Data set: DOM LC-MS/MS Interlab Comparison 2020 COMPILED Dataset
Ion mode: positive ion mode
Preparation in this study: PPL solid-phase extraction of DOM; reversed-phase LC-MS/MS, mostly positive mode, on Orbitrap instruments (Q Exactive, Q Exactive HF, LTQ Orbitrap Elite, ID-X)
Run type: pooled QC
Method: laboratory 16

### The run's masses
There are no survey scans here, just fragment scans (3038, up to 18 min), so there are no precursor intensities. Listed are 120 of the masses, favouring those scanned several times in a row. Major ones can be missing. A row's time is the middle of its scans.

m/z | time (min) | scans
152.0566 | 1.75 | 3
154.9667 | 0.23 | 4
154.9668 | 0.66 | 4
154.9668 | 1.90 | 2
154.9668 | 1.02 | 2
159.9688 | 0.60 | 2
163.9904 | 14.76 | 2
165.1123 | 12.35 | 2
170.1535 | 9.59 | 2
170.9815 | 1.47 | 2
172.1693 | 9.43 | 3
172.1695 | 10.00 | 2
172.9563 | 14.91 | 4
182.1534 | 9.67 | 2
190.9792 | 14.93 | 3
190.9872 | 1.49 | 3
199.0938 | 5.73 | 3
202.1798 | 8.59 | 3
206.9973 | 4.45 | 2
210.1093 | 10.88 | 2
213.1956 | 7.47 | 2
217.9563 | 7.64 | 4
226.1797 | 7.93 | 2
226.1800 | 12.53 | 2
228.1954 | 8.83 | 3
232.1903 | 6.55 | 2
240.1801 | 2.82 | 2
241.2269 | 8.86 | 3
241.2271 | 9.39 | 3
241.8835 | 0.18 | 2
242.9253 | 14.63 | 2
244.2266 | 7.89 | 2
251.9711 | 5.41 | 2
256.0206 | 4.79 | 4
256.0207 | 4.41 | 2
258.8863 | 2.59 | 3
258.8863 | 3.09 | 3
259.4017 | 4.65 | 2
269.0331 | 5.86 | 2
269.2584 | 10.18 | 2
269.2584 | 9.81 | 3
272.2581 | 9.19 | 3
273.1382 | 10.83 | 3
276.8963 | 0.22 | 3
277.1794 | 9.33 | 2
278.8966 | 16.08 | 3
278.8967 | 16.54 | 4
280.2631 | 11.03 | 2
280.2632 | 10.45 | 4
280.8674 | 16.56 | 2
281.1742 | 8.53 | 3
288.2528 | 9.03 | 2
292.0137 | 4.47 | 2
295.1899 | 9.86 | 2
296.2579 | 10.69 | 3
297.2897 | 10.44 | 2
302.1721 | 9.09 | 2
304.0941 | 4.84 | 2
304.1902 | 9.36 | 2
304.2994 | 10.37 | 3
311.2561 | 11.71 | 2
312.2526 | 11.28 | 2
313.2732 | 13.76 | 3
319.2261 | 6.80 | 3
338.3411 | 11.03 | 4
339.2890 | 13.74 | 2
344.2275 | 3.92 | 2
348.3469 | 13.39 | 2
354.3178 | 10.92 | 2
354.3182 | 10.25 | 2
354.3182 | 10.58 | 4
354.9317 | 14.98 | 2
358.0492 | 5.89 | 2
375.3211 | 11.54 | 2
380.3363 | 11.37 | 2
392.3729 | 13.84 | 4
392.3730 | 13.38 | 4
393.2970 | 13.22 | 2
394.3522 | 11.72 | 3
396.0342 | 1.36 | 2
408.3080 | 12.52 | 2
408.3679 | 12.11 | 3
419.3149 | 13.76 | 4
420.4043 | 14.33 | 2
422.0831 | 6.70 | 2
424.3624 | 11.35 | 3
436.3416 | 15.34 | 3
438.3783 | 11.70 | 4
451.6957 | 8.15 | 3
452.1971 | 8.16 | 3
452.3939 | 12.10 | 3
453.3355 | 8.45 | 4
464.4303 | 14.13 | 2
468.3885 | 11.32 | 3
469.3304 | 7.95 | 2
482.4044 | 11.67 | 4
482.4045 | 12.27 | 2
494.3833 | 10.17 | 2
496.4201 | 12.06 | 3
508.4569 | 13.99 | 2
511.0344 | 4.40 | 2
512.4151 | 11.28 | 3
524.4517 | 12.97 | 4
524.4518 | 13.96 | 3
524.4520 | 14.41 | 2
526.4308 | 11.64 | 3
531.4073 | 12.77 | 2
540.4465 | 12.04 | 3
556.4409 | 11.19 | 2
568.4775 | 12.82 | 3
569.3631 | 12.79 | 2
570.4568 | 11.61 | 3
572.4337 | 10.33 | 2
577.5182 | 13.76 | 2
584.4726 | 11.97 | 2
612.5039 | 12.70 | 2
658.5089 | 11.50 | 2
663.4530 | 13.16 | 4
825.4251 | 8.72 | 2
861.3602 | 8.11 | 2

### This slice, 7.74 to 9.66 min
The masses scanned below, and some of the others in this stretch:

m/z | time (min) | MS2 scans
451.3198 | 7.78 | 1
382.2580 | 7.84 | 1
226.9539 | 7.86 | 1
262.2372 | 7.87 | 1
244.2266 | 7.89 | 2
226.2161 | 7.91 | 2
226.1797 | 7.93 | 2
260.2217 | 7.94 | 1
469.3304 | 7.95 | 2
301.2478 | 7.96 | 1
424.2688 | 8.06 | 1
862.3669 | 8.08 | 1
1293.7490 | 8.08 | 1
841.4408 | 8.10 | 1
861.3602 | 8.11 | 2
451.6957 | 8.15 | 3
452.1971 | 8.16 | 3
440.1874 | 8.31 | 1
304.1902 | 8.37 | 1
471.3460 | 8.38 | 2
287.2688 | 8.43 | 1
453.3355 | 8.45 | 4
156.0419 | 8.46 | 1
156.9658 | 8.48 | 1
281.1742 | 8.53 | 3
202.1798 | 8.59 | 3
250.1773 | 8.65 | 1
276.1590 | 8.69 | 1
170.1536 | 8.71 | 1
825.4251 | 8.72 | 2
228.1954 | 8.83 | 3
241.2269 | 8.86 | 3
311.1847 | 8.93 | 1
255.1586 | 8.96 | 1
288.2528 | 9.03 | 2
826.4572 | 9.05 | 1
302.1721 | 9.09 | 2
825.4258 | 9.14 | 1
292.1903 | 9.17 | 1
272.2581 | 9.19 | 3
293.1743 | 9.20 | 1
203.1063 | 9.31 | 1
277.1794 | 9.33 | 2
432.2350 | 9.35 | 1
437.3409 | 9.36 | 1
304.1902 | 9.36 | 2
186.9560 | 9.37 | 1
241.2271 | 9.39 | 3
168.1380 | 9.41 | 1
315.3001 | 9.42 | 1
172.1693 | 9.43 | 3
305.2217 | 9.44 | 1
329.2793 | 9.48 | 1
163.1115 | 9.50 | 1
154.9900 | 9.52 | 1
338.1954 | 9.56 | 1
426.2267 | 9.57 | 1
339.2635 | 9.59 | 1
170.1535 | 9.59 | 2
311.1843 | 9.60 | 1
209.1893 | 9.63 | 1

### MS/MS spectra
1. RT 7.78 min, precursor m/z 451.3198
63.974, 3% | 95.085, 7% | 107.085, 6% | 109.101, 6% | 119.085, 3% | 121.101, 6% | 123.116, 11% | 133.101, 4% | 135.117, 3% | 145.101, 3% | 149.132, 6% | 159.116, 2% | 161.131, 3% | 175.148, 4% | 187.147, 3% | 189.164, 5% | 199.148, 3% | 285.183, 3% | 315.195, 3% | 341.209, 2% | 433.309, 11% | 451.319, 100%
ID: Ion formula C30H43O3+; adduct and structure open. Estimated probability 1.00.
Fragment ions: m/z 95.085 C7H11+; m/z 107.085 C8H11+; m/z 109.101 C8H13+; m/z 119.085 C9H11+; m/z 121.101 C9H13+; m/z 123.116 C9H15+; m/z 133.101 C10H13+; m/z 135.117 C10H15+; m/z 145.101 C11H13+; m/z 149.132 C11H17+; m/z 159.116 C12H15+; m/z 161.131 C12H17+; m/z 175.148 C13H19+; m/z 187.147 C14H19+; m/z 189.164 C14H21+; m/z 199.148 C15H19+; m/z 285.183 C19H25O2+; m/z 315.195 C20H27O3+; m/z 341.209 C22H29O3+; m/z 433.309 C30H41O2+ (loss of H2O); m/z 451.319 C30H43O3+ precursor

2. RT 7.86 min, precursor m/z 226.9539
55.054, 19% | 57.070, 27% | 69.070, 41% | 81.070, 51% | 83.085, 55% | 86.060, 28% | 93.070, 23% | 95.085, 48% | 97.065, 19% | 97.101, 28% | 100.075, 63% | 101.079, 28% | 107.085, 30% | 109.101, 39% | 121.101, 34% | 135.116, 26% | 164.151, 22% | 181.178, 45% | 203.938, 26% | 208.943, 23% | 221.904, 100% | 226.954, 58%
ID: Mass differences fit H2O to 208.943. Formula: undetermined. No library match.

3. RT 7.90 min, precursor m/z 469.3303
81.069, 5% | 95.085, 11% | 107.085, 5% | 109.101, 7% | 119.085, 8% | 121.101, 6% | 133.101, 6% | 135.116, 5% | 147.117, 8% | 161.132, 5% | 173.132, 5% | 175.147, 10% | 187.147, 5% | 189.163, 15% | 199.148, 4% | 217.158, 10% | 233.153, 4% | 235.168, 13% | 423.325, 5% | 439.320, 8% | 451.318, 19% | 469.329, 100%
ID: Ion formula C30H45O4+; adduct and structure open. Estimated probability 1.00.
Fragment ions: m/z 81.069 C6H9+; m/z 95.085 C7H11+; m/z 107.085 C8H11+; m/z 109.101 C8H13+; m/z 119.085 C9H11+; m/z 121.101 C9H13+; m/z 133.101 C10H13+; m/z 135.116 C10H15+; m/z 147.117 C11H15+; m/z 161.132 C12H17+; m/z 173.132 C13H17+; m/z 175.147 C13H19+; m/z 187.147 C14H19+; m/z 189.163 C14H21+; m/z 199.148 C15H19+; m/z 217.158 C15H21O+; m/z 233.153 C15H21O2+; m/z 235.168 C15H23O2+; m/z 423.325 C29H43O2+ (loss of CH2O2); m/z 439.320 C29H43O3+ (loss of CH2O); m/z 469.329 C30H45O4+ precursor

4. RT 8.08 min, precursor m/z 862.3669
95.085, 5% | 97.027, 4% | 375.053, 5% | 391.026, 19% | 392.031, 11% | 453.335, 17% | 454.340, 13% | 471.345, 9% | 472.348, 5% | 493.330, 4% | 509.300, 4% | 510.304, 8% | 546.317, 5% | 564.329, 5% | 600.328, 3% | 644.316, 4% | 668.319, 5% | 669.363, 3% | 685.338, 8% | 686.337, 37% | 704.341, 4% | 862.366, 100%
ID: Formula: undetermined. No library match.

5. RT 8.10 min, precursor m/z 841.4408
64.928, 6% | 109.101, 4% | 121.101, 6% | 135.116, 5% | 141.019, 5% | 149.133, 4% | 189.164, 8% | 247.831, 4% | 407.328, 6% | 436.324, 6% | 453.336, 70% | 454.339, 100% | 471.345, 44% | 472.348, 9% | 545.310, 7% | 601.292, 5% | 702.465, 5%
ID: Formula: undetermined. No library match.

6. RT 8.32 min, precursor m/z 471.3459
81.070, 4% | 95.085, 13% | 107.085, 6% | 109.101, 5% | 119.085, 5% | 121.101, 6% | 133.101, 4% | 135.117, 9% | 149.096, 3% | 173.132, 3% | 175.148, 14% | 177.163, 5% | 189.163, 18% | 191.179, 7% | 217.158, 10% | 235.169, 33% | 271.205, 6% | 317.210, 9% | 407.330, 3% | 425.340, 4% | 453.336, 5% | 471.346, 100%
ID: [M+H]+, C30H46O4, CC1(C(=O)O)CCC2(C)CCC3(C)C(=CC(=O)C4C5(C)CCC(O)C(C)(C)C5CCC43C)C2C1, enoxolone [level 2] Ambiguous: CC1(C(=O)O)CCC2(C)CCC3(C)C(=C2C1)CC(=O)C1C2(C)CCC(O)C(C)(C)C2CCC13C fits too.
Fragment ions: m/z 81.070 C6H9+; m/z 95.085 C7H11+; m/z 107.085 C8H11+; m/z 109.101 C8H13+; m/z 119.085 C9H11+; m/z 121.101 C9H13+; m/z 133.101 C10H13+; m/z 135.117 C10H15+; m/z 149.096 C10H13O+; m/z 173.132 C13H17+; m/z 175.148 C13H19+; m/z 177.163 C13H21+; m/z 189.163 C14H21+; m/z 191.179 C14H23+; m/z 217.158 C15H21O+; m/z 235.169 C15H23O2+; m/z 271.205 C19H27O+; m/z 317.210 C20H29O3+; m/z 407.330 C29H43O+ (loss of CH2O2 + H2O); m/z 425.340 C29H45O2+ (loss of CH2O2); m/z 453.336 C30H45O3+ (loss of H2O); m/z 471.346 C30H47O4+ precursor

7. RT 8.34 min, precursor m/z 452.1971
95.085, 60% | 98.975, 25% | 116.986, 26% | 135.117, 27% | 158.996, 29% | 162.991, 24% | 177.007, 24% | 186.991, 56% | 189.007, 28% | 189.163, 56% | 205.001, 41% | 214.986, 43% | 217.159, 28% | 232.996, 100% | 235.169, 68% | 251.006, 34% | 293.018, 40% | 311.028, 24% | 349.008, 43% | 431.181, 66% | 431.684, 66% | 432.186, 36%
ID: Formula: undetermined. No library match.

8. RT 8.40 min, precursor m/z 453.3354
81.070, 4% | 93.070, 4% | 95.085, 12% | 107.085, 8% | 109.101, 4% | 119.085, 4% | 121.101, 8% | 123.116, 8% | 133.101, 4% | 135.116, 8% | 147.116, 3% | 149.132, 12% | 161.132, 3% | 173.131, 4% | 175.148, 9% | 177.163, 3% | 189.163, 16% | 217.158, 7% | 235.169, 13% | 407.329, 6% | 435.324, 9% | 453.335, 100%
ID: Comes out with scan 6, and together they fit one molecule, C30H46O4, as [M+H]+ there and [M+H-H2O]+ here. So this ion is probably C30H45O3+.
Fragment ions: m/z 81.070 C6H9+; m/z 93.070 C7H9+; m/z 95.085 C7H11+; m/z 107.085 C8H11+; m/z 109.101 C8H13+; m/z 119.085 C9H11+; m/z 121.101 C9H13+; m/z 123.116 C9H15+; m/z 133.101 C10H13+; m/z 135.116 C10H15+; m/z 147.116 C11H15+; m/z 149.132 C11H17+; m/z 161.132 C12H17+; m/z 173.131 C13H17+; m/z 175.148 C13H19+; m/z 177.163 C13H21+; m/z 189.163 C14H21+; m/z 217.158 C15H21O+; m/z 235.169 C15H23O2+; m/z 407.329 C29H43O+ (loss of CH2O2); m/z 435.324 C30H43O2+ (loss of H2O); m/z 453.335 C30H45O3+ precursor

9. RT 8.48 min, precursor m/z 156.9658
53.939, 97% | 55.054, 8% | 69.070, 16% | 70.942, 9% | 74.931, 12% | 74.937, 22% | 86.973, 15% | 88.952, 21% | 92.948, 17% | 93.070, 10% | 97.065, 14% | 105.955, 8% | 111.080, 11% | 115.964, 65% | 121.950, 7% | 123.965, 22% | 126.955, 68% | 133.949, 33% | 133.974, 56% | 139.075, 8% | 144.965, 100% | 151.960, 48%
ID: Likely inorganic or metal-containing ion. Estimated probability 0.80.

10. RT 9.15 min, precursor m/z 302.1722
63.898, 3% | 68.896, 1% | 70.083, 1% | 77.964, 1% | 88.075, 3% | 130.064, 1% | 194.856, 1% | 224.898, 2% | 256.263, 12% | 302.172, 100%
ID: Formula: undetermined. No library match.

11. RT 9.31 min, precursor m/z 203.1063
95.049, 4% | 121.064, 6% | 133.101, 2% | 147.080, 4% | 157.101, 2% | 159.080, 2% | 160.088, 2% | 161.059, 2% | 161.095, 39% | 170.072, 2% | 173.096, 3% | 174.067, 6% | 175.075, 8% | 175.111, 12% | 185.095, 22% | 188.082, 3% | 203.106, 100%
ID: Ion formula C13H15O2+; adduct and structure open. Estimated probability 0.97.
Fragment ions: m/z 95.049 C6H7O+; m/z 121.064 C8H9O+ (loss of C5H6O); m/z 133.101 C10H13+ (loss of C3H2O2); m/z 147.080 C10H11O+ (loss of C3H4O); m/z 157.101 C12H13+ (loss of CH2O2); m/z 159.080 C11H11O+ (loss of C2H4O); m/z 161.059 C10H9O2+ (loss of C3H6); m/z 161.095 C11H13O+ (loss of C2H2O); m/z 173.096 C12H13O+ (loss of CH2O); m/z 174.067 C11H10O2+•; m/z 175.075 C11H11O2+ (loss of C2H4); m/z 175.111 C12H15O+ (loss of CO); m/z 185.095 C13H13O+ (loss of H2O); m/z 203.106 C13H15O2+ precursor

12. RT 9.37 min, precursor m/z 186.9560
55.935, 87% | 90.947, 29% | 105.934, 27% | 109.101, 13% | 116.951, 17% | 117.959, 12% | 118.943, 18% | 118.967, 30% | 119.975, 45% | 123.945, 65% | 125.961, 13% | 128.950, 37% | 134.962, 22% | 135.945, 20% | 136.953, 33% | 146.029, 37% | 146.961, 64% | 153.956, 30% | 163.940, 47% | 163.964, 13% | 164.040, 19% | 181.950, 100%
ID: Likely inorganic or metal-containing ion. Estimated probability 0.80.

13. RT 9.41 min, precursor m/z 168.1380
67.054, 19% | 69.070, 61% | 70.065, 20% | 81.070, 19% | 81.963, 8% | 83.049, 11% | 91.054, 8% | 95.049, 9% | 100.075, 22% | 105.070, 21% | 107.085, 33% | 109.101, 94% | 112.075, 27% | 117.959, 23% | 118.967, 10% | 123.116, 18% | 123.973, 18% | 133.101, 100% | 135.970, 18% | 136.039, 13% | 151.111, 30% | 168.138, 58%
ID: Ion formula C10H18NO+; adduct and structure open. Estimated probability 0.99.
Fragment ions: m/z 67.054 C5H7+; m/z 69.070 C5H9+ (loss of C5H9NO); m/z 70.065 C4H8N+ (loss of C6H10O); m/z 81.070 C6H9+ (loss of C4H9NO); m/z 83.049 C5H7O+ (loss of C5H11N); m/z 91.054 C7H7+; m/z 95.049 C6H7O+ (loss of C4H11N); m/z 100.075 C5H10NO+ (loss of C5H8); m/z 105.070 C8H9+; m/z 107.085 C8H11+ (loss of C2H7NO); m/z 109.101 C8H13+ (loss of C2H5NO); m/z 112.075 C6H10NO+ (loss of C4H8); m/z 123.116 C9H15+ (loss of CH3NO); m/z 133.101 C10H13+ (loss of H2O + NH3); m/z 151.111 C10H15O+ (loss of NH3); m/z 168.138 C10H18NO+ precursor

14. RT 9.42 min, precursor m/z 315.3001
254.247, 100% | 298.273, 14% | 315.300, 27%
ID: C18H39N2O2+; most likely C18H38N2O2 as [M+H]+. No structure assigned. Estimated probability 0.99.
Ranked candidates for C18H38N2O2 [M+H]+: 18% N-[2-(2-hydroxyethylamino)ethyl]tetradecanamide, CCCCCCCCCCCCCC(=O)NCCNCCO; 82% something else
Fragment ions: m/z 254.247 C16H32NO+ (loss of C2H7NO); m/z 298.273 C18H36NO2+ (loss of NH3); m/z 315.300 C18H39N2O2+ precursor

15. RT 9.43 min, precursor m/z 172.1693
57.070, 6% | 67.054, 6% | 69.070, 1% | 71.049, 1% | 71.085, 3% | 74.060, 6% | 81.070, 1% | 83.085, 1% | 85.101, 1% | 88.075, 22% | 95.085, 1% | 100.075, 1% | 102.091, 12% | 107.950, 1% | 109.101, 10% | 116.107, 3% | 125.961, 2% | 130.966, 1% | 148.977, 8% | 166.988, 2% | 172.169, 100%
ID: C10H22NO+; most likely C10H21NO as [M+H]+. No structure assigned. Estimated probability 0.98.
Ranked candidates for C10H21NO [M+H]+: 44% Decanamide, CCCCCCCCCC(N)=O; 56% something else
Fragment ions: m/z 57.070 C4H9+; m/z 67.054 C5H7+; m/z 69.070 C5H9+; m/z 71.049 C4H7O+; m/z 71.085 C5H11+; m/z 74.060 C3H8NO+ (loss of C7H14); m/z 81.070 C6H9+; m/z 83.085 C6H11+ (loss of C4H11NO); m/z 85.101 C6H13+ (loss of C4H9NO); m/z 88.075 C4H10NO+ (loss of C6H12); m/z 95.085 C7H11+; m/z 100.075 C5H10NO+ (loss of C5H12); m/z 102.091 C5H12NO+ (loss of C5H10); m/z 109.101 C8H13+; m/z 116.107 C6H14NO+ (loss of C4H8); m/z 172.169 C10H22NO+ precursor

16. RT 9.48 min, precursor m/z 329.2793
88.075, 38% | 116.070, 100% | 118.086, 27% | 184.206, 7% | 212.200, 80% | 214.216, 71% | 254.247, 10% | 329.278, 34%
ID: Ion formula C18H37N2O3+; adduct and structure open. Estimated probability 0.96.
Fragment ions: m/z 88.075 C4H10NO+; m/z 116.070 C5H10NO2+; m/z 118.086 C5H12NO2+; m/z 184.206 C12H26N+; m/z 212.200 C13H26NO+; m/z 214.216 C13H28NO+; m/z 254.247 C16H32NO+ (loss of C2H5NO2); m/z 329.278 C18H37N2O3+ precursor

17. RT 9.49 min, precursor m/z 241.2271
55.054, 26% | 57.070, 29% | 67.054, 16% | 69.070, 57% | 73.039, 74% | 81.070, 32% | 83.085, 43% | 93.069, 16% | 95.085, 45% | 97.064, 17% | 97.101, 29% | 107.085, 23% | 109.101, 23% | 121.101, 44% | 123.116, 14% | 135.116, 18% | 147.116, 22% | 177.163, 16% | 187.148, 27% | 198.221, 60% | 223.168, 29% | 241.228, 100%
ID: C14H29N2O+; most likely C14H28N2O as [M+H]+. No structure assigned. Estimated probability 0.72.
Fragment ions: m/z 55.054 C4H7+; m/z 57.070 C4H9+; m/z 67.054 C5H7+; m/z 69.070 C5H9+; m/z 73.039 C2H5N2O+; m/z 81.070 C6H9+; m/z 83.085 C6H11+; m/z 93.069 C7H9+; m/z 95.085 C7H11+; m/z 97.064 C6H9O+; m/z 97.101 C7H13+; m/z 107.085 C8H11+; m/z 109.101 C8H13+; m/z 121.101 C9H13+; m/z 123.116 C9H15+; m/z 177.163 C13H21+; m/z 198.221 C13H28N+ (loss of HNCO); m/z 241.228 C14H29N2O+ precursor

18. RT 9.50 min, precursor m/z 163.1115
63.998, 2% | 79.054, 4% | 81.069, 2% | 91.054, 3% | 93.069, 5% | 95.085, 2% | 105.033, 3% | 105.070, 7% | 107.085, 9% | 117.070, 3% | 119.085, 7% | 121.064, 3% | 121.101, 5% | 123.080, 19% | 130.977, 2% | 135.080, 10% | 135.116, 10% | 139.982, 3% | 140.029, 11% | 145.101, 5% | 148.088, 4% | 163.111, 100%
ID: Ion formula C11H15O+; adduct and structure open. Estimated probability 1.00.
Fragment ions: m/z 79.054 C6H7+ (loss of C5H8O); m/z 81.069 C6H9+ (loss of C5H6O); m/z 91.054 C7H7+ (loss of C4H8O); m/z 93.069 C7H9+ (loss of C4H6O); m/z 95.085 C7H11+ (loss of C4H4O); m/z 105.033 C7H5O+ (loss of C4H10); m/z 105.070 C8H9+ (loss of C3H6O); m/z 107.085 C8H11+ (loss of C3H4O); m/z 117.070 C9H9+ (loss of C2H6O); m/z 119.085 C9H11+ (loss of C2H4O); m/z 121.064 C8H9O+ (loss of C3H6); m/z 121.101 C9H13+ (loss of C2H2O); m/z 123.080 C8H11O+ (loss of C3H4); m/z 135.080 C9H11O+ (loss of C2H4); m/z 135.116 C10H15+ (loss of CO); m/z 145.101 C11H13+ (loss of H2O); m/z 148.088 C10H12O+•; m/z 163.111 C11H15O+ precursor

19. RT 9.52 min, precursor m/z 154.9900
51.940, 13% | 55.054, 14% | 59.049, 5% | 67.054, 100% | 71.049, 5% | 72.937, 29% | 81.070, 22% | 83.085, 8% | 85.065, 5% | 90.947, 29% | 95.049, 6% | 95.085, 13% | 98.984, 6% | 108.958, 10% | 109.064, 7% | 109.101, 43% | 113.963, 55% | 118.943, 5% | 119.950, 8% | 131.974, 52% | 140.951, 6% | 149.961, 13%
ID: Likely iron adduct ion: FeC4H7N2O+. Estimated probability 0.96.

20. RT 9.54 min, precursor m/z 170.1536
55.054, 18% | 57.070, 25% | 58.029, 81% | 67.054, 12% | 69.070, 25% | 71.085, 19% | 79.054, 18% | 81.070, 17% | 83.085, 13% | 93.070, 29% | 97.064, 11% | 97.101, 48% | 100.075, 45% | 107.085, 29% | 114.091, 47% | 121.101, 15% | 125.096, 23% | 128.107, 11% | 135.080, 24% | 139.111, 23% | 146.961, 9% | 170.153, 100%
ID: Ion formula C10H20NO+; adduct and structure open. Estimated probability 1.00.
Fragment ions: m/z 55.054 C4H7+; m/z 57.070 C4H9+; m/z 58.029 C2H4NO+; m/z 67.054 C5H7+; m/z 69.070 C5H9+; m/z 71.085 C5H11+ (loss of C5H9NO); m/z 79.054 C6H7+; m/z 81.070 C6H9+ (loss of C4H11NO); m/z 83.085 C6H11+ (loss of C4H9NO); m/z 93.070 C7H9+; m/z 97.064 C6H9O+ (loss of C4H11N); m/z 97.101 C7H13+ (loss of C3H7NO); m/z 100.075 C5H10NO+ (loss of C5H10); m/z 107.085 C8H11+; m/z 114.091 C6H12NO+ (loss of C4H8); m/z 121.101 C9H13+; m/z 125.096 C8H13O+ (loss of C2H7N); m/z 128.107 C7H14NO+ (loss of C3H6); m/z 139.111 C9H15O+ (loss of CH5N); m/z 170.153 C10H20NO+ precursor

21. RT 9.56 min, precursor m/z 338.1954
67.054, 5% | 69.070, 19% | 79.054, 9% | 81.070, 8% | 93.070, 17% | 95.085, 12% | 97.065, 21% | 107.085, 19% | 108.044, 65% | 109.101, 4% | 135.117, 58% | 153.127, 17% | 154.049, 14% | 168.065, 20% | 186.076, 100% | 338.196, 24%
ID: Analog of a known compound (COC(=O)C(OC(=O)CCCCCCCCCO)c1ccccc1); mass difference +0.9952, +N -CH. So [M+H]+ of C18H27NO5. Treat the relationship as a lead only.
Fragment ions: m/z 67.054 C5H7+; m/z 69.070 C5H9+; m/z 79.054 C6H7+; m/z 81.070 C6H9+; m/z 93.070 C7H9+; m/z 95.085 C7H11+; m/z 97.065 C6H9O+; m/z 107.085 C8H11+; m/z 108.044 C6H6NO+; m/z 109.101 C8H13+; m/z 135.117 C10H15+; m/z 153.127 C10H17O+; m/z 168.065 C8H10NO3+; m/z 338.196 C18H28NO5+ precursor

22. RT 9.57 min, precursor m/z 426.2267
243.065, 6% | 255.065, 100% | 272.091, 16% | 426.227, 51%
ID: Ion formula probably C25H32NO5+. Estimated probability 0.66.
Fragment ions: m/z 243.065 C14H11O4+; m/z 255.065 C15H11O4+; m/z 272.091 C15H14NO4+; m/z 426.227 C25H32NO5+ precursor

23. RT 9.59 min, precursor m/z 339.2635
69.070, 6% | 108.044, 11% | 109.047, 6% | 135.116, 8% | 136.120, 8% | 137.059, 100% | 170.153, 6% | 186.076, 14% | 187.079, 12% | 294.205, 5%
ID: Tentatively Homodihydrocapsaicin I, COc1cc(CNC(=O)CCCCCCCC(C)C)ccc1O or a related isomer (C19H31NO3, [M+NH4]+). Estimated probability 0.52.
Ranked candidates for C19H31NO3 [M+NH4]+: 15% Homodihydrocapsaicin I, COc1cc(CNC(=O)CCCCCCCC(C)C)ccc1O; 85% something else
Fragment ions: m/z 69.070 C5H9+; m/z 108.044 C6H6NO+; m/z 135.116 C10H15+; m/z 137.059 C8H9O2+; m/z 170.153 C10H20NO+; m/z 294.205 C17H28NO3+ (loss of C2H7N)

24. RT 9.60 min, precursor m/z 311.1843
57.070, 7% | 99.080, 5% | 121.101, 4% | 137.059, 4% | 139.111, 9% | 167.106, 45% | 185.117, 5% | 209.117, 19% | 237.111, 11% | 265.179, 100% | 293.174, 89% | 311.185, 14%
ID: Ion formula C17H27O5+; adduct and structure open. Estimated probability 0.97.
Fragment ions: m/z 57.070 C4H9+; m/z 99.080 C6H11O+; m/z 121.101 C9H13+; m/z 137.059 C8H9O2+; m/z 139.111 C9H15O+; m/z 167.106 C10H15O2+; m/z 185.117 C10H17O3+; m/z 209.117 C12H17O3+; m/z 237.111 C13H17O4+ (loss of C4H10O); m/z 265.179 C16H25O3+ (loss of CH2O2); m/z 293.174 C17H25O4+ (loss of H2O); m/z 311.185 C17H27O5+ precursor

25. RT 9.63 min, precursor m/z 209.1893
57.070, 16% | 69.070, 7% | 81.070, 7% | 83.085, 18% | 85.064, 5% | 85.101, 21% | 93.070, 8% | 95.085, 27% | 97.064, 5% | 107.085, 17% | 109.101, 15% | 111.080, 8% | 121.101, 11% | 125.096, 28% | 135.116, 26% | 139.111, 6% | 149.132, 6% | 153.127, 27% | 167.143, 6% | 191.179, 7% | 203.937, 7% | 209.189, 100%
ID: Ion formula C14H25O+; adduct and structure open. Estimated probability 1.00.
Fragment ions: m/z 57.070 C4H9+; m/z 69.070 C5H9+; m/z 81.070 C6H9+; m/z 83.085 C6H11+; m/z 85.064 C5H9O+; m/z 85.101 C6H13+; m/z 93.070 C7H9+; m/z 95.085 C7H11+; m/z 97.064 C6H9O+; m/z 107.085 C8H11+; m/z 109.101 C8H13+; m/z 111.080 C7H11O+ (loss of C7H14); m/z 121.101 C9H13+ (loss of C5H12O); m/z 125.096 C8H13O+ (loss of C6H12); m/z 135.116 C10H15+ (loss of C4H10O); m/z 139.111 C9H15O+ (loss of C5H10); m/z 149.132 C11H17+ (loss of C3H8O); m/z 153.127 C10H17O+ (loss of C4H8); m/z 167.143 C11H19O+ (loss of C3H6); m/z 191.179 C14H23+ (loss of H2O); m/z 209.189 C14H25O+ precursor

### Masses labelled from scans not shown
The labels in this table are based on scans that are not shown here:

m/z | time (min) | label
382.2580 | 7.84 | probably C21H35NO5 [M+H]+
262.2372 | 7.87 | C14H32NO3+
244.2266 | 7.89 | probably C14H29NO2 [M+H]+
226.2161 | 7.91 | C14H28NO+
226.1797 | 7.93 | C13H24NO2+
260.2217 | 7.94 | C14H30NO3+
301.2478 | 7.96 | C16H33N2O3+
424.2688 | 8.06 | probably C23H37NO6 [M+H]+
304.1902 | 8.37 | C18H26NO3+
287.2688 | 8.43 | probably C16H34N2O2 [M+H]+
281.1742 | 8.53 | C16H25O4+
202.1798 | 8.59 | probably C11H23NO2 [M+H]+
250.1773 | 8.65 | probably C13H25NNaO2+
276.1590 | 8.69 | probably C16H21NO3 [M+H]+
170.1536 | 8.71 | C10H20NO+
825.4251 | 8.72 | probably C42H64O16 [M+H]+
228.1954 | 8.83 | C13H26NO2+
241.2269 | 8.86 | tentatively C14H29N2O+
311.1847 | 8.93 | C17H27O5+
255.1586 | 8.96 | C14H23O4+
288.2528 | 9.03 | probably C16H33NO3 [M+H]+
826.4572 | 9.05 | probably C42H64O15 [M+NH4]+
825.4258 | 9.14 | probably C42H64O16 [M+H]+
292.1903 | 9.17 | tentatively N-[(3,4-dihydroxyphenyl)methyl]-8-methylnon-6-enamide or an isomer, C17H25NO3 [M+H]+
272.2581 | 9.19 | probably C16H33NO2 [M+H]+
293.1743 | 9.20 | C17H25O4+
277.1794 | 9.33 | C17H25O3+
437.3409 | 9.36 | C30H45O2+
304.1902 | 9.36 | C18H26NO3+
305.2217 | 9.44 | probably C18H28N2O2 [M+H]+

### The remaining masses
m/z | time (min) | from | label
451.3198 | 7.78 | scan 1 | C30H43O3+
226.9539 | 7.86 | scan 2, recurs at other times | no label (perhaps background, or a peak's tail)
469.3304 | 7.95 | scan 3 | C30H45O4+
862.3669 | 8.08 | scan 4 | no label
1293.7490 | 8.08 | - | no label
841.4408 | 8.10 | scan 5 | no label
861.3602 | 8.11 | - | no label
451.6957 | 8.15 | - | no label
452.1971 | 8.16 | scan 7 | no label
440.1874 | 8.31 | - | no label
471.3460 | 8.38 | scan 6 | putatively enoxolone or an isomer, C30H46O4 [M+H]+
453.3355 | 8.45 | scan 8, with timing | probably [M+H-H2O]+ of the molecule that gives 471.3460 (putatively enoxolone or an isomer)
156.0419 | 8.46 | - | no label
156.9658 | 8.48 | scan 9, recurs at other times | probably an inorganic or metal-containing ion (perhaps background, or a peak's tail)
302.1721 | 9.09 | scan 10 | no label
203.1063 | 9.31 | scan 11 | C13H15O2+
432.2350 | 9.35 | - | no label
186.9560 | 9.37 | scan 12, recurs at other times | probably an inorganic or metal-containing ion (perhaps background, or a peak's tail)
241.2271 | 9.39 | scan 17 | probably C14H28N2O [M+H]+
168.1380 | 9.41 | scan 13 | C10H18NO+
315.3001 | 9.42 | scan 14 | probably C18H38N2O2 [M+H]+
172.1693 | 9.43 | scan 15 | probably C10H21NO [M+H]+
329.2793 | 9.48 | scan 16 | C18H37N2O3+
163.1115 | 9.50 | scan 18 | C11H15O+
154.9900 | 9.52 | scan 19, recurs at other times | probably an iron adduct ion (perhaps background, or a peak's tail)
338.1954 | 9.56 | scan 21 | probably C18H27NO5 [M+H]+
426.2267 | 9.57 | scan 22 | tentatively C25H32NO5+
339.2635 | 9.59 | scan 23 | tentatively Homodihydrocapsaicin I or an isomer, C19H31NO3 [M+NH4]+
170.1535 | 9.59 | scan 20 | C10H20NO+
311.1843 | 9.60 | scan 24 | C17H27O5+
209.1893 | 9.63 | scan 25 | C14H25O+

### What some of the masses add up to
- At 8.38 min, 2 masses probably come from one molecule, putatively enoxolone or an isomer (C30H46O4): 471.3460 [M+H]+ and 453.3355 [M+H-H2O]+.